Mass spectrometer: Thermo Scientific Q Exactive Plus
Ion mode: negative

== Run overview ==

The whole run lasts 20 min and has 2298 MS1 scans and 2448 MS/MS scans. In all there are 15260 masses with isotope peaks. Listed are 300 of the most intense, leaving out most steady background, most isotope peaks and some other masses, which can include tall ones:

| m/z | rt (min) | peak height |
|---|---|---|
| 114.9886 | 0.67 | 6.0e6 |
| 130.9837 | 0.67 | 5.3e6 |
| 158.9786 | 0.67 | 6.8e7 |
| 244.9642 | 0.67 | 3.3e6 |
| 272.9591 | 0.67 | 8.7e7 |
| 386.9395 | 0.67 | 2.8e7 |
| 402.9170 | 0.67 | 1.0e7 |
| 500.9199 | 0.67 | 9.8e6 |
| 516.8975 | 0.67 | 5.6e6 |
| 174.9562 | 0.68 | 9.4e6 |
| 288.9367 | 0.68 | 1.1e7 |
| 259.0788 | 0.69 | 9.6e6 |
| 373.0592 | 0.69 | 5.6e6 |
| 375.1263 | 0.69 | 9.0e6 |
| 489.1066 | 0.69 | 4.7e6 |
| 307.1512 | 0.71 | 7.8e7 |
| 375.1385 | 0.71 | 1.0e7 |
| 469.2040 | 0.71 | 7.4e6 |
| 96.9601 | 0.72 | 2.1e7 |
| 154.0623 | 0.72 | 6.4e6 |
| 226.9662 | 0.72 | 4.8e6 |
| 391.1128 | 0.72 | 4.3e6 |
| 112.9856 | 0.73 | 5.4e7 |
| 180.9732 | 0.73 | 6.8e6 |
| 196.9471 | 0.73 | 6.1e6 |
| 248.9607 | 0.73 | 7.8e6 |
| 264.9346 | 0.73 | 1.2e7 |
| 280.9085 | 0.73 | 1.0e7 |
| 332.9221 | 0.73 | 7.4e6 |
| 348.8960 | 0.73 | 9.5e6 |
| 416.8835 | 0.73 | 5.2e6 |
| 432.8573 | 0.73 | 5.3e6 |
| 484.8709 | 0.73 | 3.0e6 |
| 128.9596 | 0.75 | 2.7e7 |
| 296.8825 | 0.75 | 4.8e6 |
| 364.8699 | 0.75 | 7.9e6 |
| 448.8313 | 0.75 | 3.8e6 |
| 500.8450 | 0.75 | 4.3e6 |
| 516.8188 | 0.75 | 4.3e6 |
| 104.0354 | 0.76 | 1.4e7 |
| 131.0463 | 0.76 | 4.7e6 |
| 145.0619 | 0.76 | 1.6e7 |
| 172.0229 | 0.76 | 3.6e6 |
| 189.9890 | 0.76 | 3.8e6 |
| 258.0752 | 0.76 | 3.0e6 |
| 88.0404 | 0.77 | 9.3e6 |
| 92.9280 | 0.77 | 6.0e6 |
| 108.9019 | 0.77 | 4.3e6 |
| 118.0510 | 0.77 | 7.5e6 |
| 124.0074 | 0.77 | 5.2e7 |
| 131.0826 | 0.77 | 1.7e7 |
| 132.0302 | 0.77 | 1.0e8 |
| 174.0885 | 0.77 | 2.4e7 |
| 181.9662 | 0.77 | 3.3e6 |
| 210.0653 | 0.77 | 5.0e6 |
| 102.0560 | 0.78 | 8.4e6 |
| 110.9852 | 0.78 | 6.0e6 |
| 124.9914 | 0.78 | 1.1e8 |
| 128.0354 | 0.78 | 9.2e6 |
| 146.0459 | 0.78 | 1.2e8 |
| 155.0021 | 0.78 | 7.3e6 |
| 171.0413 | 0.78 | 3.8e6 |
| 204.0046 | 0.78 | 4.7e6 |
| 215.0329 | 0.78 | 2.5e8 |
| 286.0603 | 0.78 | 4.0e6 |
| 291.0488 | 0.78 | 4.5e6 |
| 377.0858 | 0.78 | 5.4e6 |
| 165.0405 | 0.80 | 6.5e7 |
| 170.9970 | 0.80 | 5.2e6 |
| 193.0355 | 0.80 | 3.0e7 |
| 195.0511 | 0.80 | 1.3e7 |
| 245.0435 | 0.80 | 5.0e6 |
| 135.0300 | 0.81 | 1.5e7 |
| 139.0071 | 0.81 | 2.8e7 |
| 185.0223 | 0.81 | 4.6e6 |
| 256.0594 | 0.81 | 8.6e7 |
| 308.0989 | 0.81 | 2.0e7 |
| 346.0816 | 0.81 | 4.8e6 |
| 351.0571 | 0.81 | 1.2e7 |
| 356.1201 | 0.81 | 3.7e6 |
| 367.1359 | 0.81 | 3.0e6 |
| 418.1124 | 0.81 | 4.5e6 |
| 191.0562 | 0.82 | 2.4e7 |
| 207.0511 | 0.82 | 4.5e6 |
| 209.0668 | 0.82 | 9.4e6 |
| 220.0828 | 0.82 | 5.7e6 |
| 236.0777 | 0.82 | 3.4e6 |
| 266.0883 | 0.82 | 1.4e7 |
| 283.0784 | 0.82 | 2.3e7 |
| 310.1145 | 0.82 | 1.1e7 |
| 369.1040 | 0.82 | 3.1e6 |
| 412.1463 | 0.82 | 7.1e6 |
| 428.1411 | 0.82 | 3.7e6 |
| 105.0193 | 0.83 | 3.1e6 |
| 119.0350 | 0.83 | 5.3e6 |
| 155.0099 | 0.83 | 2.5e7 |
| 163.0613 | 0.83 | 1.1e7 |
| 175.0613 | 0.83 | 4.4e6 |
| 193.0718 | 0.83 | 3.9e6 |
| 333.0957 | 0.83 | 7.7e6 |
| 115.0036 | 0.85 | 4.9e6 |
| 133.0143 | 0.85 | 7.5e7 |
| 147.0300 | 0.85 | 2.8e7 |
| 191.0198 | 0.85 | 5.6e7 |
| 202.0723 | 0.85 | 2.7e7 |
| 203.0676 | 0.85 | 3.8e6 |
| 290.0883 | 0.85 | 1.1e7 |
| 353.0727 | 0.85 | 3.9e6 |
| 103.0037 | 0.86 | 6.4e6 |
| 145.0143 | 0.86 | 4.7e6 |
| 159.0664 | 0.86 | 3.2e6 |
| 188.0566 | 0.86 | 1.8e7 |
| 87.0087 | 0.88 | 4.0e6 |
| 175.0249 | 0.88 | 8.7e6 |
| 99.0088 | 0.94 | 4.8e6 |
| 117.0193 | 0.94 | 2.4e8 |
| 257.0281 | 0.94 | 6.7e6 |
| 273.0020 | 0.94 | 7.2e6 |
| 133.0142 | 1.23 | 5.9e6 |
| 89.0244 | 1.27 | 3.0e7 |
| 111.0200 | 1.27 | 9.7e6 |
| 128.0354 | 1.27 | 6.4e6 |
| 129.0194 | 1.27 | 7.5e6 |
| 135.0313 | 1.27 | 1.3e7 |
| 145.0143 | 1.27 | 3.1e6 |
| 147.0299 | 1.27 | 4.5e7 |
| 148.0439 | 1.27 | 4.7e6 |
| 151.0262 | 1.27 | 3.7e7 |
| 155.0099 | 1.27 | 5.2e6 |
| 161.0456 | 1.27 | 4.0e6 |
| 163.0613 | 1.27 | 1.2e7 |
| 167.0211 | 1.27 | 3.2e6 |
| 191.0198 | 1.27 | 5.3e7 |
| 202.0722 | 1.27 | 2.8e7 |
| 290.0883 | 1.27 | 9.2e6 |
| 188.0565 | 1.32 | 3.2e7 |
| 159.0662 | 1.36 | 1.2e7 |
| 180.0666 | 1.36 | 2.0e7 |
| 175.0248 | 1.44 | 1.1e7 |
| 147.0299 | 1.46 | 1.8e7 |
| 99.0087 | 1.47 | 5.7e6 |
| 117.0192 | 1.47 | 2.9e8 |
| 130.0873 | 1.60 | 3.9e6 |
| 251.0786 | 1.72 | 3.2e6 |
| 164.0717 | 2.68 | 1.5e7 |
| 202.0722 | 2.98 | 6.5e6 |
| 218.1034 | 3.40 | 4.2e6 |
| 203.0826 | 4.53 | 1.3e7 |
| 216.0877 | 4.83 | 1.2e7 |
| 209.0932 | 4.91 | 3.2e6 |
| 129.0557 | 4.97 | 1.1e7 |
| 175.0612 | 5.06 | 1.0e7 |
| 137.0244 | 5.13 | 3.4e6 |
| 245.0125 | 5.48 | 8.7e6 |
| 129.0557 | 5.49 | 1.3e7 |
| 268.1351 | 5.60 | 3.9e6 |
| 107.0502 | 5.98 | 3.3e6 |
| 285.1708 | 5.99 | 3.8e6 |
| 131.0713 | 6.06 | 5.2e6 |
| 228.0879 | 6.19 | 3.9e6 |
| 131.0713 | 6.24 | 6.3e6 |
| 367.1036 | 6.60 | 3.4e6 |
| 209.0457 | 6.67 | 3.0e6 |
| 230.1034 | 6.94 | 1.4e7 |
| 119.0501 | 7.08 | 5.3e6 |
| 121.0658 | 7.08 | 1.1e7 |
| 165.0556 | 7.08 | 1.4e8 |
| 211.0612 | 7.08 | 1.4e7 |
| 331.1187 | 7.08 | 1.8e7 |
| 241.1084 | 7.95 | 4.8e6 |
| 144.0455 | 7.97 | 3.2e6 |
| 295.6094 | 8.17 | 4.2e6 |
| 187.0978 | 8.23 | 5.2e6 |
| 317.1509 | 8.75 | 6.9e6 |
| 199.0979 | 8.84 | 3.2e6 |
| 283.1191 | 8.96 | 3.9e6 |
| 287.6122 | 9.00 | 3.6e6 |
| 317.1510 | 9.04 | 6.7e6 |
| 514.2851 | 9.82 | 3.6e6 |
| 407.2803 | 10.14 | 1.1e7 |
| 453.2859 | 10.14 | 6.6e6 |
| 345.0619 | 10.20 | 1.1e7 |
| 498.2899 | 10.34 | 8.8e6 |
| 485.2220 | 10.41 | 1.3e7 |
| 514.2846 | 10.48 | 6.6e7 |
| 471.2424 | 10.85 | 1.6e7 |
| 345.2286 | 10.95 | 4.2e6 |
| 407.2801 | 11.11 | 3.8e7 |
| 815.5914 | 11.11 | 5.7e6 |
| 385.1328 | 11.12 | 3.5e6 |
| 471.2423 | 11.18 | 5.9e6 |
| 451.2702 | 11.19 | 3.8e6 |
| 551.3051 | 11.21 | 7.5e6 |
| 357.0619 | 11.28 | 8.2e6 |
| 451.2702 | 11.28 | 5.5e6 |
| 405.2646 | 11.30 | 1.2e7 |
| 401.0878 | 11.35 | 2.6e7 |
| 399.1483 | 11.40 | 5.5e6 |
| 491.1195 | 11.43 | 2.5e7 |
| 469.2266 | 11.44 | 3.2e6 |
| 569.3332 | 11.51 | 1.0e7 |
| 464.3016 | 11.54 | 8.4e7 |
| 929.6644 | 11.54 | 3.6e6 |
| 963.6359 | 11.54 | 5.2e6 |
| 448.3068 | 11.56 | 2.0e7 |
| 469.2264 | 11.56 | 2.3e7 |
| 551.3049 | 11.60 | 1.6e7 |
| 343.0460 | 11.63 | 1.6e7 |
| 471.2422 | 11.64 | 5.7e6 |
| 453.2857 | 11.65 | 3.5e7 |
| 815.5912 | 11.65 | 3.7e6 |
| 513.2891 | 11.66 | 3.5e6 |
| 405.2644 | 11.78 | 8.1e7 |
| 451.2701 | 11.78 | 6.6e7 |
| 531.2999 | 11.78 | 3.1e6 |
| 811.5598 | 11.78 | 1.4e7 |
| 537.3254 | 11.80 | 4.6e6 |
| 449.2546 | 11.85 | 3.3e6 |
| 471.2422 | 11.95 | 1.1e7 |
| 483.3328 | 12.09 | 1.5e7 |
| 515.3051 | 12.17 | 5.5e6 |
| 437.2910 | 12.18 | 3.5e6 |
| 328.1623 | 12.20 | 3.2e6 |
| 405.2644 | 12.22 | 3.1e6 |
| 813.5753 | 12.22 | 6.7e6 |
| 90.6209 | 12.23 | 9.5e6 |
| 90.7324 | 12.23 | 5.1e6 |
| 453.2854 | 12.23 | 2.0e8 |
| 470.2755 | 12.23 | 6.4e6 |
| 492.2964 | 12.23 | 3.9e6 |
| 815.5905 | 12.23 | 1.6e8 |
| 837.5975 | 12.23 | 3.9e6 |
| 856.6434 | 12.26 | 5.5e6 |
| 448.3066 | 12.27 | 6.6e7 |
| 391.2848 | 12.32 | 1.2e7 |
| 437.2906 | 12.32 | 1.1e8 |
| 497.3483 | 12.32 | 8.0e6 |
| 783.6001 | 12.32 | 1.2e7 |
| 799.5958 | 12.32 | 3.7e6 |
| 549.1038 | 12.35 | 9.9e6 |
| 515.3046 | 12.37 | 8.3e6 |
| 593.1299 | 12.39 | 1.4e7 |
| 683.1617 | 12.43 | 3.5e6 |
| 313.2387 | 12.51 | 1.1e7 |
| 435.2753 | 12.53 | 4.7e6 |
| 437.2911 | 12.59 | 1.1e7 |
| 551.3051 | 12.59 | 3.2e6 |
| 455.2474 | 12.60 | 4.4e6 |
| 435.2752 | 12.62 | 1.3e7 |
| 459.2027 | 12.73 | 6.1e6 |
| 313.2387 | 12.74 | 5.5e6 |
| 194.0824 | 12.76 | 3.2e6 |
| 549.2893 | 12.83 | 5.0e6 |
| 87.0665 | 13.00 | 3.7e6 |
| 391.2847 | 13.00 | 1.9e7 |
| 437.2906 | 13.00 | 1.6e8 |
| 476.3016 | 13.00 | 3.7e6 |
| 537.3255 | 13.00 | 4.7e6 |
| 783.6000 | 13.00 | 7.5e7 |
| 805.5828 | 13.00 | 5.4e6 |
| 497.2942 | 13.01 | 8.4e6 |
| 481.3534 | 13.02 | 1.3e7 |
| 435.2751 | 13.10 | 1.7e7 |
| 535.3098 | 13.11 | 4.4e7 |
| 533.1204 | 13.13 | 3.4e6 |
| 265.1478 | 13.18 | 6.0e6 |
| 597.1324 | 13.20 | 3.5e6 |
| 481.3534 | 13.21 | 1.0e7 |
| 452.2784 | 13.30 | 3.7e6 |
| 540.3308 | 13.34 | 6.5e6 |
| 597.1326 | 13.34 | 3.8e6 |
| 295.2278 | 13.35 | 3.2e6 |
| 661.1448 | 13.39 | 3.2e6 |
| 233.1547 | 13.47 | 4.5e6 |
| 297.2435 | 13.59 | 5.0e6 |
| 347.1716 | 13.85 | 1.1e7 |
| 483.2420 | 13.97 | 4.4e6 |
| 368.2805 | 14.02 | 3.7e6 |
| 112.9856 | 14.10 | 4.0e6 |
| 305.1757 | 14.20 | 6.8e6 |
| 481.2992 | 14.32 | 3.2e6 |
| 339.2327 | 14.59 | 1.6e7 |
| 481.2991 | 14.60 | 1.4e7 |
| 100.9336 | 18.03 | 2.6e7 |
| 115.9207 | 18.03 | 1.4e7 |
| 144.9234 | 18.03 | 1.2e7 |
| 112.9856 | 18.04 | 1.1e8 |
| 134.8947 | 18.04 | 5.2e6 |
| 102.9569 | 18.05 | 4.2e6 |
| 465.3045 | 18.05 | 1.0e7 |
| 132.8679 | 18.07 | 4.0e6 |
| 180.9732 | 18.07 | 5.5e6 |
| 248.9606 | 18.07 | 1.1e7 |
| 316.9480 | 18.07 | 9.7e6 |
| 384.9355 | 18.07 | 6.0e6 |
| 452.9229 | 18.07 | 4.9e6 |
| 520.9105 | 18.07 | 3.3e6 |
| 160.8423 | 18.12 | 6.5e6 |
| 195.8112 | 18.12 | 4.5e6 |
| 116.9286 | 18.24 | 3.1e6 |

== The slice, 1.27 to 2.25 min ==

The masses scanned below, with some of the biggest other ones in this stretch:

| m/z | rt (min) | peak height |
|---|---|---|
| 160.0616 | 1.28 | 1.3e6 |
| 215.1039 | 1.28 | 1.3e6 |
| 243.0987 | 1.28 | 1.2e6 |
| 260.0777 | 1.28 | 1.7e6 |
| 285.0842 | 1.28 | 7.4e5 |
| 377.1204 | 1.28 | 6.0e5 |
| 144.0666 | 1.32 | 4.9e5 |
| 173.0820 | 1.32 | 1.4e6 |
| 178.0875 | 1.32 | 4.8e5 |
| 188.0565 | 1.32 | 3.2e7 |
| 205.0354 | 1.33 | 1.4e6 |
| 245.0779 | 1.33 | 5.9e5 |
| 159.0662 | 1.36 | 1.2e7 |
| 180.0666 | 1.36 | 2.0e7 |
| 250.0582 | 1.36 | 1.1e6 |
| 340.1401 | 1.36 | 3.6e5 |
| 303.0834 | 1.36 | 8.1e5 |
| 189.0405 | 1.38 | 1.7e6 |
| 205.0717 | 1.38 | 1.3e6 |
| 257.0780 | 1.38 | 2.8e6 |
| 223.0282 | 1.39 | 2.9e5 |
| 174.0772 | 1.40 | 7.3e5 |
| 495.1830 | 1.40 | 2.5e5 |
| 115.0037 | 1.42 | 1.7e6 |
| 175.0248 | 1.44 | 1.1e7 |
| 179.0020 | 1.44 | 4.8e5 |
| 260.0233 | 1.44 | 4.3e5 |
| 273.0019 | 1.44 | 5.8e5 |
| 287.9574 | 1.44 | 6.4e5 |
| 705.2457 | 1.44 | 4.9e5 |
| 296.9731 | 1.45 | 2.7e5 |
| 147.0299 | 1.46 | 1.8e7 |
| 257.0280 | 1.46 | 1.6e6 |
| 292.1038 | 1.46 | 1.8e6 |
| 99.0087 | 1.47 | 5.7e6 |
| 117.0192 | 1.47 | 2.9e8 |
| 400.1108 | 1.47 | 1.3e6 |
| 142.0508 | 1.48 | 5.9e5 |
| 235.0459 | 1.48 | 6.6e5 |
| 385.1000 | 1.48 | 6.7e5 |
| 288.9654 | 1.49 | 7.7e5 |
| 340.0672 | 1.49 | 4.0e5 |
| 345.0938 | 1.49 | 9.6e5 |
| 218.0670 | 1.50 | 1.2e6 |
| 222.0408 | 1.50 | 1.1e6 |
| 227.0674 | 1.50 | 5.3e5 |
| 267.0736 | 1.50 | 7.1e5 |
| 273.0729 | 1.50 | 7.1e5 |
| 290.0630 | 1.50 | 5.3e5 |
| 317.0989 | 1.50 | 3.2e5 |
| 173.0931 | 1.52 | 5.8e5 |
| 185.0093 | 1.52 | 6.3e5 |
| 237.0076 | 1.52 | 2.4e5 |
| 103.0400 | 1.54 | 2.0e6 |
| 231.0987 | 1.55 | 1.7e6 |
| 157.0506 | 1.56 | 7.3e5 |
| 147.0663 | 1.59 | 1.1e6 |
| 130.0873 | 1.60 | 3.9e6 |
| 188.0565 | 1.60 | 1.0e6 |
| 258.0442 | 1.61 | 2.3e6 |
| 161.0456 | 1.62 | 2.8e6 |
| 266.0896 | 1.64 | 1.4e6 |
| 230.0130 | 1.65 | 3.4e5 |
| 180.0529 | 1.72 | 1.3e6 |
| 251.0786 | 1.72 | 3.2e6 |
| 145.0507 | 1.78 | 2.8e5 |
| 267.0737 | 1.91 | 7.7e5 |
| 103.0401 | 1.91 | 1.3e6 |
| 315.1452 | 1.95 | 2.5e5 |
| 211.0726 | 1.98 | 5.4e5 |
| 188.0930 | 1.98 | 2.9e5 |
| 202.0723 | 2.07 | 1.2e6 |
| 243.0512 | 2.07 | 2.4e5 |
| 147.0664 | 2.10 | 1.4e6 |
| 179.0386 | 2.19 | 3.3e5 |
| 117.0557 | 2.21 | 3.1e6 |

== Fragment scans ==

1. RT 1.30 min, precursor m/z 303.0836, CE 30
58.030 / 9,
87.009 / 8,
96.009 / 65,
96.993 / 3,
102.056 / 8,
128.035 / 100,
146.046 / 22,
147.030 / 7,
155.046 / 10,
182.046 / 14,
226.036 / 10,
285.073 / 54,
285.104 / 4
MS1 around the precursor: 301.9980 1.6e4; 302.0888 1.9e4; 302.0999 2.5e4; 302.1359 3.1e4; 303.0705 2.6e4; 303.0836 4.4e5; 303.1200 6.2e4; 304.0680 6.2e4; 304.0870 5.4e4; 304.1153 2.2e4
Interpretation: The ion is C11H15N2O8-.

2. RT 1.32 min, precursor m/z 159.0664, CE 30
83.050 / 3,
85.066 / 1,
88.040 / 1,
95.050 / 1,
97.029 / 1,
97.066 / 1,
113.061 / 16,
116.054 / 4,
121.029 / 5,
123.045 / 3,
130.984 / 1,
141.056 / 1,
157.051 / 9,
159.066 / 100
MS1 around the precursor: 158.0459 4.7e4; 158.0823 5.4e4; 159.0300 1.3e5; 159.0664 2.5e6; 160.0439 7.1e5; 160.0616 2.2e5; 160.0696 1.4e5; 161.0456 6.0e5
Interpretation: The ion is C7H11O4-.

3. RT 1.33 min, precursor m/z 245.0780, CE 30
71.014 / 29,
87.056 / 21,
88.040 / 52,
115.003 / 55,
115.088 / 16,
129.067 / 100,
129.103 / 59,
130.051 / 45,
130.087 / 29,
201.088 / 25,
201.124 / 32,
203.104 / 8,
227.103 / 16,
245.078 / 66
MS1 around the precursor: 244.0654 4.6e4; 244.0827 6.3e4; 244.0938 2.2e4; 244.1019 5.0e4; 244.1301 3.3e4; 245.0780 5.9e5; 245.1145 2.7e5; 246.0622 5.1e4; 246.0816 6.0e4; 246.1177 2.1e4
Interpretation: Likely formula C9H14N2O6 ([M-H]-, ion C9H13N2O6-).

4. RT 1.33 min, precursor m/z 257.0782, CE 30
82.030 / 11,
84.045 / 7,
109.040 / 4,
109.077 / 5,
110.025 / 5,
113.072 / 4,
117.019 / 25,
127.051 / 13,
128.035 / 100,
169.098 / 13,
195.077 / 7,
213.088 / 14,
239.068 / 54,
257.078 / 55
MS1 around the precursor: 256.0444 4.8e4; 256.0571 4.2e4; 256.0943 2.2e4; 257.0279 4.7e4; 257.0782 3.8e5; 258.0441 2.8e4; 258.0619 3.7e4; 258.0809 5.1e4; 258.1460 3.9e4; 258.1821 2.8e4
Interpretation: The ion is C10H13N2O6-.

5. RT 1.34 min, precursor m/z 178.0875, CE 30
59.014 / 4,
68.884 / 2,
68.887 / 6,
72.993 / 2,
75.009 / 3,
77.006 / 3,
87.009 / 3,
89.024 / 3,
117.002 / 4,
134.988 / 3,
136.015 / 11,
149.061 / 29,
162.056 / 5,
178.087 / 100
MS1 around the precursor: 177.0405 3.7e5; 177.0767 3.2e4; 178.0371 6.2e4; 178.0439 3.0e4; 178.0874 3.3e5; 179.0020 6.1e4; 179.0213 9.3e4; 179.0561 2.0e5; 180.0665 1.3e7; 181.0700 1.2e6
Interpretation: Tentatively Salsolinol, CC1NCCc2cc(O)c(O)cc21 or a related isomer (C10H13NO2, [M-H]-).
Chance of each structure for C10H13NO2 [M-H]-:
Salsolinol, CC1NCCc2cc(O)c(O)cc21: 0.39
other: 0.61

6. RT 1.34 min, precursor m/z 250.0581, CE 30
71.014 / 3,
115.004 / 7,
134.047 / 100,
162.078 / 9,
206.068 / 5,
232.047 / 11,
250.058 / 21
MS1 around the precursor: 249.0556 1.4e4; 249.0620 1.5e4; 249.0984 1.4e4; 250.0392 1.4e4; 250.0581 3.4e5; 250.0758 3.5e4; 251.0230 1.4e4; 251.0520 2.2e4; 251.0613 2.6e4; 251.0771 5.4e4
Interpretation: The ion is C9H8N5O4-.

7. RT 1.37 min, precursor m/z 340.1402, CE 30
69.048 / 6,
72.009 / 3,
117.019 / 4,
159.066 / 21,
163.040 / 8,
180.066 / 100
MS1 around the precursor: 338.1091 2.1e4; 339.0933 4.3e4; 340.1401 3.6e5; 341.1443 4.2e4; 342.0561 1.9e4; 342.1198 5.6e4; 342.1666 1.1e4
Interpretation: The ion is C16H22NO7-.

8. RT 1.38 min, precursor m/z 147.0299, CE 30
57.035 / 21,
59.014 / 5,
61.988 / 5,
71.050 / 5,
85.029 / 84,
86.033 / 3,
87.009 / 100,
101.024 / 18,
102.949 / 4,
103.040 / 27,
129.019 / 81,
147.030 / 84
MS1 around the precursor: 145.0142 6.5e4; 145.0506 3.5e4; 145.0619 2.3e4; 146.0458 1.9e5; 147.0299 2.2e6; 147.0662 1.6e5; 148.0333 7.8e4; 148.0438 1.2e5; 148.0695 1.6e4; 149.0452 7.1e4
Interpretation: C5H8O5, seen as [M-H]-. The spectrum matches Citramalic acid, O=C(O)CC(C)(O)C(=O)O (MSI level 2). Alternative with the same formula: 3-Hydroxyglutaric acid (O=C(O)CC(O)CC(=O)O).

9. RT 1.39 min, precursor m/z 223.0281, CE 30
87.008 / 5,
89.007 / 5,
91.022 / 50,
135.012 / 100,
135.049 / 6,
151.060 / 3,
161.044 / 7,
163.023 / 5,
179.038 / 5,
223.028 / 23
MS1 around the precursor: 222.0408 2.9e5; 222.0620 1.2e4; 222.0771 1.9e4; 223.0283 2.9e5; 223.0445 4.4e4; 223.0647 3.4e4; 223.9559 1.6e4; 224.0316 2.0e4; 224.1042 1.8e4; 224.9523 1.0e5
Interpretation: Likely formula C7H12O6S ([M-H]-, ion C7H11O6S-).
Chance of each structure for C7H12O6S [M-H]-:
O=C(O)C(O)CCSCC(O)C(=O)O (in silico): 0.14
other: 0.86

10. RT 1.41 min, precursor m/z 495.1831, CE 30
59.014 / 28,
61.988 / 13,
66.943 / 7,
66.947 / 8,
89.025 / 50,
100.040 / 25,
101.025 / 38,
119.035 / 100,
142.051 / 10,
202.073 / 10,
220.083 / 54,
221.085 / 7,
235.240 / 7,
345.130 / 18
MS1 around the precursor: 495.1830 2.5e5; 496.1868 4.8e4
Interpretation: The ion is C19H31N2O13-.

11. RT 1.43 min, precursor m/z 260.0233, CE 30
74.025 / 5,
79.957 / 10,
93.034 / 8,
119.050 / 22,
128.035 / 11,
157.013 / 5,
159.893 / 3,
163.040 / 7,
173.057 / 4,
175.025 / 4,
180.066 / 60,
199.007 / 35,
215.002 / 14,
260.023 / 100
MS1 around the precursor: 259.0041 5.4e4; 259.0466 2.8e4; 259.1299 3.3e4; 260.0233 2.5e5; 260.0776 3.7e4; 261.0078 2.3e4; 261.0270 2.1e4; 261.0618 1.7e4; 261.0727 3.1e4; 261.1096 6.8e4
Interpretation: The ion is C9H10NO6S-.

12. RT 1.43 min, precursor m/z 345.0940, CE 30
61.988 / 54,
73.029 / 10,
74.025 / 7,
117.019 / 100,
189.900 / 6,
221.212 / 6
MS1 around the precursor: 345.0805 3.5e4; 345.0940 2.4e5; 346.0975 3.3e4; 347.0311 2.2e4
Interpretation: Ion formula probably C13H17N2O9-. Another ion of the same compound would help confirm this.

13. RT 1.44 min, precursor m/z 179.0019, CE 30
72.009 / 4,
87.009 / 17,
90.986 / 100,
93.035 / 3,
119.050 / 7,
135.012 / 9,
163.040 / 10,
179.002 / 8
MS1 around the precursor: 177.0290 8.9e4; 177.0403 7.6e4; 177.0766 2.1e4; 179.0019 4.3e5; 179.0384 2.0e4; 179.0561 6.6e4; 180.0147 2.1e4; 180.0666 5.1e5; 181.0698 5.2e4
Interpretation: Likely formula C5H8O5S ([M-H]-, ion C5H7O5S-).
Chance of each structure for C5H8O5S [M-H]-:
3-(carboxymethylsulfanyl)-2-hydroxypropanoic acid, O=C(O)CSCC(O)C(=O)O: 0.44
O=C(O)CSC(CO)C(=O)O (in silico): 0.04
S-(2-hydroxyacetyl) 2,3-dihydroxypropanethioate, O=C(CO)SC(=O)C(O)CO: 0.03
other: 0.49

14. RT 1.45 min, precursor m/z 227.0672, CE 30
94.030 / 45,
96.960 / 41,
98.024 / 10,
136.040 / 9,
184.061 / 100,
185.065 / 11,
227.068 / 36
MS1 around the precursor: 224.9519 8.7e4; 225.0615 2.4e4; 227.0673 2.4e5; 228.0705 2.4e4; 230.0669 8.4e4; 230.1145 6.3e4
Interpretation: Losses from the precursor: HNCO to 184.061. Likely deoxyuridine, O=c1ccn(C2CC(O)C(CO)O2)c(=O)[nH]1 (C9H12N2O5, [M-H]-). Likely class: Pyrimidine nucleosides.
Chance of each structure for C9H12N2O5 [M-H]-:
deoxyuridine, O=c1ccn(C2CC(O)C(CO)O2)c(=O)[nH]1: 0.88
other: 0.12

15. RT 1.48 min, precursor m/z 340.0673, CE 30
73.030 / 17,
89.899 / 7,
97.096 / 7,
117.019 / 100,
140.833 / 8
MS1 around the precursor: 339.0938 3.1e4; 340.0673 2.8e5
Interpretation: Ion formula probably C14H14NO9-.

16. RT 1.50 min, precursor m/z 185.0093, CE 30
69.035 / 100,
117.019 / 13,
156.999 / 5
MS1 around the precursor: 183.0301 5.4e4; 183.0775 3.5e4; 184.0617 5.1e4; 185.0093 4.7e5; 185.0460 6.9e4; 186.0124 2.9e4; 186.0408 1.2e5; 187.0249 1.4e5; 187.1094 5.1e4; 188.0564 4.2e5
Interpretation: Likely formula C7H6O6 ([M-H]-, ion C7H5O6-).
Chance of each structure for C7H6O6 [M-H]-:
3-Fumarylpyruvic acid, O=C(O)C=CC(=O)CC(=O)C(=O)O: 0.22
2-hydroxy-3-(3-oxoprop-1-enyl)but-2-enedioic acid, O=CC=CC(C(=O)O)=C(O)C(=O)O: 0.05
3-Carboxy-cis,cis-muconic acid, O=C(O)C=CC(=CC(=O)O)C(=O)O: 0.04
1,5-dioxonane-2,4,6,9-tetrone, O=C1CCC(=O)OC(=O)CC(=O)O1: 0.04
other: 0.65

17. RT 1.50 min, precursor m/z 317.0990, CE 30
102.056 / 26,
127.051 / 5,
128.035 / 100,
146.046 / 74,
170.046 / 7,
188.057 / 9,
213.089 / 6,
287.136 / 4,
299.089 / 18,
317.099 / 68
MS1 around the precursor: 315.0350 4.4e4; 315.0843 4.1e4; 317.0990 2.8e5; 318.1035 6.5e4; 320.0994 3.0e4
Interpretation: Likely formula C12H18N2O8 ([M-H]-, ion C12H17N2O8-). Likely class: Carboxylic acids and derivatives.
Chance of each structure for C12H18N2O8 [M-H]-:
CC(=O)NC(CCC(=O)NC(CCC(=O)O)C(=O)O)C(=O)O (in silico): 0.14
CC(=O)NC(CCC(=O)O)C(=O)NC(CCC(=O)O)C(=O)O: 0.09
other: 0.77

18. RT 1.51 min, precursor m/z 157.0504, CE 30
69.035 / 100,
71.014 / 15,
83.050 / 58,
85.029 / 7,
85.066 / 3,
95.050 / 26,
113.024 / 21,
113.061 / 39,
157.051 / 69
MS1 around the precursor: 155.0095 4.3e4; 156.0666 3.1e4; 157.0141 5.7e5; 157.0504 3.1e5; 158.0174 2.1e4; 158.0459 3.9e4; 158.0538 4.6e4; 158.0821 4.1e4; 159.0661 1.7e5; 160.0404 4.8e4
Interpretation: The ion is C7H9O4-.

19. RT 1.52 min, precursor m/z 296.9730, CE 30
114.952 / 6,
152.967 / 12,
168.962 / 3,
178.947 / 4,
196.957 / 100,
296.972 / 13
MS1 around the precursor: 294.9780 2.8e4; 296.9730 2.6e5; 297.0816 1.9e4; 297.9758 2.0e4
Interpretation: Reads as inorganic or metal-containing ion.

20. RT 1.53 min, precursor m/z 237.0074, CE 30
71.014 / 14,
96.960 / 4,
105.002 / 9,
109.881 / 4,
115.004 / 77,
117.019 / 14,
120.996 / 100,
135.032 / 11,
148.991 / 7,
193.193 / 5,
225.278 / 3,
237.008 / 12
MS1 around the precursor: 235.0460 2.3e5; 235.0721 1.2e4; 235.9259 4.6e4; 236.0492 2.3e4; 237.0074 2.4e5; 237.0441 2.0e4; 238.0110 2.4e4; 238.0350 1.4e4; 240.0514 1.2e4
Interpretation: The ion is C7H9O7S-.

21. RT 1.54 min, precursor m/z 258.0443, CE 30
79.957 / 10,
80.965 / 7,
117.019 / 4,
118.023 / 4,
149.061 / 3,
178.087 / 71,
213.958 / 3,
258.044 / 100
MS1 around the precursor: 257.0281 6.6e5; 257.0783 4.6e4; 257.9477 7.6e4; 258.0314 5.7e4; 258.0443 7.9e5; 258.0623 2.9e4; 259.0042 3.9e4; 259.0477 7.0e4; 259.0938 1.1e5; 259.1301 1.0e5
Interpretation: Likely formula C10H13NO5S ([M-H]-, ion C10H12NO5S-).
Chance of each structure for C10H13NO5S [M-H]-:
[4-(2-acetamidoethyl)phenyl] hydrogen sulfate, CC(=O)NCCc1ccc(OS(=O)(=O)O)cc1: 0.14
other: 0.86

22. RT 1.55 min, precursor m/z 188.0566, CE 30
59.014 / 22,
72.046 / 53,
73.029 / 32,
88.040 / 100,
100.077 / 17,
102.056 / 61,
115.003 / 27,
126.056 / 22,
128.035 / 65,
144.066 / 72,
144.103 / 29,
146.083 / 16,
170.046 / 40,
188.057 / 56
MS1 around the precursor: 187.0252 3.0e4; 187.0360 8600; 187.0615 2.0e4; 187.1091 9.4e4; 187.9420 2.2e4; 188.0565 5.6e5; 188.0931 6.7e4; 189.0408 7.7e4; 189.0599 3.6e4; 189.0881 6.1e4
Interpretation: The ion is C7H10NO5-. Likely class: Carboxylic acids and derivatives.

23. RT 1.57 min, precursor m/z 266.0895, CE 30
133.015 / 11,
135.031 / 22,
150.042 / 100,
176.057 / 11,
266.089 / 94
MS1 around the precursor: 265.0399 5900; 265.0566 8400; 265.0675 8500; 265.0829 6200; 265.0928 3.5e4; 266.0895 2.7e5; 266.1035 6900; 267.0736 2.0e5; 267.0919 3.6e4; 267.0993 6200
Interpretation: The ion is C10H12N5O4-.

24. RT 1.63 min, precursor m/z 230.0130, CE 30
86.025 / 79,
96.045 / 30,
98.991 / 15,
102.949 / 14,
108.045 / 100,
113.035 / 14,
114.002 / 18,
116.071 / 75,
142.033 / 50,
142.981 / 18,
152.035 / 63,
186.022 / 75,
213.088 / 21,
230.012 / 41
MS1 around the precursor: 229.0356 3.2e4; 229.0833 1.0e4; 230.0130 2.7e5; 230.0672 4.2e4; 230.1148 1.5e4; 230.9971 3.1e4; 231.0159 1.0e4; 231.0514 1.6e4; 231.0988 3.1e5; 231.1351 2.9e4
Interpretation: The ion is C8H8NO5S-.

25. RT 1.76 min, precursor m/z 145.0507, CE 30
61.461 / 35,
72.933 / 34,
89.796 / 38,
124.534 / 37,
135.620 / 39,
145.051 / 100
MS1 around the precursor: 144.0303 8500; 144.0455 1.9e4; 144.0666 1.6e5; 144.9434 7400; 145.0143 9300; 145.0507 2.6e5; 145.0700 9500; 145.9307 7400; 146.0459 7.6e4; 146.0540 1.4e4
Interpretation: The ion is C6H9O4-. This scan alone may not settle the call. Much of the strong signal is not assigned to this ion.

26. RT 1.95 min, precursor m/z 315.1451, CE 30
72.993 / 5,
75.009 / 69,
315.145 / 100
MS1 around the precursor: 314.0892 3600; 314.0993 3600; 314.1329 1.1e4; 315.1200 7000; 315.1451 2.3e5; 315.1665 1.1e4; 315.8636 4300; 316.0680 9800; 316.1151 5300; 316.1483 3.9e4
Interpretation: The ion is C15H23O7-.

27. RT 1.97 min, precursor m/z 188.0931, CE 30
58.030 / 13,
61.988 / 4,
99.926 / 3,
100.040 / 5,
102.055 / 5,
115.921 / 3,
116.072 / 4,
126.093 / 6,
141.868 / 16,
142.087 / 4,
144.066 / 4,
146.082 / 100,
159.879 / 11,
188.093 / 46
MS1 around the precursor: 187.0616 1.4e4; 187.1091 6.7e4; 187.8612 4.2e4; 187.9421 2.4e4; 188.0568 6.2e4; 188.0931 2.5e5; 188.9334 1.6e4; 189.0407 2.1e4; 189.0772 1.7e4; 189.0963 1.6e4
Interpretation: Losses from the precursor: C2H2O to 146.082. Likely formula C8H15NO4 ([M-H]-, ion C8H14NO4-).
Chance of each structure for C8H15NO4 [M-H]-:
2-acetamido-5-methoxypentanoic acid, COCCCC(NC(C)=O)C(=O)O: 0.07
2-acetamido-6-hydroxyhexanoic acid, CC(=O)NC(CCCCO)C(=O)O (in silico): 0.03
other: 0.90

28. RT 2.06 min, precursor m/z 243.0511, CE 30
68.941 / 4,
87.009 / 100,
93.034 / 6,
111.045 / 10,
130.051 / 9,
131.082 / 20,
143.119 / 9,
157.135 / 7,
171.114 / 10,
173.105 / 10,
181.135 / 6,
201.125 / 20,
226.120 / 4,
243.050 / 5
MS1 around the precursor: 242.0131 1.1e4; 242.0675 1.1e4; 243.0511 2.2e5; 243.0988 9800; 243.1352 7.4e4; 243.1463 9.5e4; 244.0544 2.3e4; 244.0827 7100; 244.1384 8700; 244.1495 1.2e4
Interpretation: Likely formula C10H12O7 ([M-H]-, ion C10H11O7-).
Chance of each structure for C10H12O7 [M-H]-:
C=C(OC1CC(C(=O)O)=CC(O)C1O)C(=O)O: 0.44
C=C(OC1C=C(C(=O)O)C(O)CC1O)C(=O)O: 0.07
CC(=O)C(=O)OC1=C(C)C(=O)OC1C(O)CO: 0.04
other: 0.45

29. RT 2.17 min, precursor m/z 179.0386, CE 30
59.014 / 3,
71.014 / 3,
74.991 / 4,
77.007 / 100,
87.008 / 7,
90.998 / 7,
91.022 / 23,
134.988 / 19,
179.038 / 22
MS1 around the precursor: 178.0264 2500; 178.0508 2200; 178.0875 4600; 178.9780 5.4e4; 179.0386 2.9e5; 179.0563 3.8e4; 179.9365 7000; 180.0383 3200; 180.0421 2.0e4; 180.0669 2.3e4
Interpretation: Likely formula C6H12O4S ([M-H]-, ion C6H11O4S-).
Chance of each structure for C6H12O4S [M-H]-:
2-hydroxy-3-(2-hydroxyethylsulfanyl)-2-methylpropanoic acid, CC(O)(CSCCO)C(=O)O: 0.14
2-hydroxy-4-(2-hydroxyethylsulfanyl)butanoic acid, O=C(O)C(O)CCSCCO: 0.12
O=C(O)C(O)CSCCCO (in silico): 0.05
other: 0.69

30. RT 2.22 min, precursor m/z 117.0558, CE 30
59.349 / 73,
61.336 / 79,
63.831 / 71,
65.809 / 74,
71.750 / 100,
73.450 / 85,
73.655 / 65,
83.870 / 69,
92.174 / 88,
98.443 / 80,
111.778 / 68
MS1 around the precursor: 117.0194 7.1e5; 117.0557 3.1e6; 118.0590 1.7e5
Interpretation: The ion is C5H9O3-. This scan alone may not settle the call. Much of the strong signal is not assigned to this ion.

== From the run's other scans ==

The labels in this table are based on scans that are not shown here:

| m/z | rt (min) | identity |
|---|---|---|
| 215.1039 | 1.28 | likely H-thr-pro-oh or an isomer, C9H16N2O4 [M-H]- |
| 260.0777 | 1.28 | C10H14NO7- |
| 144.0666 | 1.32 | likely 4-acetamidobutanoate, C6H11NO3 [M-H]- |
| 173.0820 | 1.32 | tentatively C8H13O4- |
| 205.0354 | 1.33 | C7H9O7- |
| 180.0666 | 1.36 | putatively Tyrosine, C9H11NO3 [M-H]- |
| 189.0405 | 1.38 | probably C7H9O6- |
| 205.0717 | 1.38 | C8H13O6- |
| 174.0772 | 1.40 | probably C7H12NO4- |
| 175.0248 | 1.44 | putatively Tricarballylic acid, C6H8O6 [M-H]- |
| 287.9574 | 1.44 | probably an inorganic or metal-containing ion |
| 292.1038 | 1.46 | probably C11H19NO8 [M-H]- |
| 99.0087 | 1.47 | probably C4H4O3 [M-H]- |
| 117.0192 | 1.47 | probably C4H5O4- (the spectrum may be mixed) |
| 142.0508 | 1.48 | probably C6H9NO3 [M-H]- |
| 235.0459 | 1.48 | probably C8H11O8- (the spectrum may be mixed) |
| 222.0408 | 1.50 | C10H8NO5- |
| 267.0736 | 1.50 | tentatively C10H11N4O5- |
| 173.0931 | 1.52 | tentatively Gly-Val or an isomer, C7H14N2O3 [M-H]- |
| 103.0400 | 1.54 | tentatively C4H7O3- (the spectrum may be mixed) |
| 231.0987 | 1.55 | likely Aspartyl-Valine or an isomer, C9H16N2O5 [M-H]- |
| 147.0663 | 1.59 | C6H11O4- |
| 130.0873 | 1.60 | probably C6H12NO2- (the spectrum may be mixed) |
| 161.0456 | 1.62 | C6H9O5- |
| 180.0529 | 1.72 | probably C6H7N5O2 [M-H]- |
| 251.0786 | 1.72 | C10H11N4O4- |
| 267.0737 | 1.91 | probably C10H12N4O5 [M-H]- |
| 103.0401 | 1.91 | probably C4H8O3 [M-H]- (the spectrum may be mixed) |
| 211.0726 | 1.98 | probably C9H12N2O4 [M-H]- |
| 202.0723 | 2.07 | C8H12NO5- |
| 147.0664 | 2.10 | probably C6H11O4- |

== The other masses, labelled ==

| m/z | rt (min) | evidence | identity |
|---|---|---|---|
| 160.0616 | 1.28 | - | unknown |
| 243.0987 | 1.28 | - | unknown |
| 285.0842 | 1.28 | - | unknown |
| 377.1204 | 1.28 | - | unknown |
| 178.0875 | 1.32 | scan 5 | tentatively Salsolinol or an isomer, C10H13NO2 [M-H]- |
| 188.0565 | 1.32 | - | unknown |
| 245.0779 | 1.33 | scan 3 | probably C9H14N2O6 [M-H]- |
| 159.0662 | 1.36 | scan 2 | C7H11O4- |
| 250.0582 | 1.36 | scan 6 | C9H8N5O4- |
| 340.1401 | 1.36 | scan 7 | C16H22NO7- |
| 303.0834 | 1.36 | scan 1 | C11H15N2O8- |
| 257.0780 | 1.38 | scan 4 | C10H13N2O6- |
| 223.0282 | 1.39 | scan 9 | probably C7H12O6S [M-H]- |
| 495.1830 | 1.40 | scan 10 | C19H31N2O13- |
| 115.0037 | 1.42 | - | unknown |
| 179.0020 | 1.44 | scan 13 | probably C5H8O5S [M-H]- |
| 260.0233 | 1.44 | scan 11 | C9H10NO6S- |
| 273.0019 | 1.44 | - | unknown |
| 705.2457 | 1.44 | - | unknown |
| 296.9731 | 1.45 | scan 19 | probably an inorganic or metal-containing ion |
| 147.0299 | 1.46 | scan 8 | putatively Citramalic acid or an isomer, C5H8O5 [M-H]- |
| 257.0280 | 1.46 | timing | probably [M-H+CH3COONa]- of the molecule that gives 175.0248 (putatively Tricarballylic acid) |
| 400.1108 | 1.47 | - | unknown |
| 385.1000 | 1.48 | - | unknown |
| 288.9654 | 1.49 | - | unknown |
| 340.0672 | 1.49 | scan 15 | tentatively C14H14NO9- |
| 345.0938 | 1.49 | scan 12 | tentatively C13H17N2O9- |
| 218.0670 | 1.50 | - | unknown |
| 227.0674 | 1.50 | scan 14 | likely deoxyuridine, C9H12N2O5 [M-H]- |
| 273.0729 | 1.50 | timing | probably [M+HCOO]- of the molecule that gives 227.0674 (likely deoxyuridine) |
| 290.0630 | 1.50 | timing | probably [M+NO3]- of the molecule that gives 227.0674 (likely deoxyuridine) |
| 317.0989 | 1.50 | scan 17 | probably C12H18N2O8 [M-H]- |
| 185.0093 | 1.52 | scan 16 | probably C7H6O6 [M-H]- |
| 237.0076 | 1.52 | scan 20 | C7H9O7S- |
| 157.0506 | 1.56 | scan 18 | C7H9O4- |
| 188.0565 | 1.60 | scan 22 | C7H10NO5- |
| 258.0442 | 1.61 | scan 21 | probably C10H13NO5S [M-H]- |
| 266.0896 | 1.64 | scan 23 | C10H12N5O4- |
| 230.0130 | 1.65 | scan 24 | C8H8NO5S- |
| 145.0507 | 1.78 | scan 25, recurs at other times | probably C6H9O4- (the spectrum may be mixed) (perhaps background, or a peak's tail) |
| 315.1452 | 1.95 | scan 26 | C15H23O7- |
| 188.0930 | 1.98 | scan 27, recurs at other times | probably C8H15NO4 [M-H]- (perhaps background, or a peak's tail) |
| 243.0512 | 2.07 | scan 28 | probably C10H12O7 [M-H]- |
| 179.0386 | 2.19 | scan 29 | probably C6H12O4S [M-H]- |
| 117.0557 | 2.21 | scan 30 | probably C5H9O3- (the spectrum may be mixed) |

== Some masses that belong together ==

- At 1.44 min, 2 masses probably come from one molecule, putatively Tricarballylic acid (C6H8O6): 175.0248 [M-H]- and 257.0280 [M-H+CH3COONa]-.
- At 1.50 min, 3 masses probably come from one molecule, likely deoxyuridine (C9H12N2O5): 227.0674 [M-H]-, 273.0729 [M+HCOO]- and 290.0630 [M+NO3]-.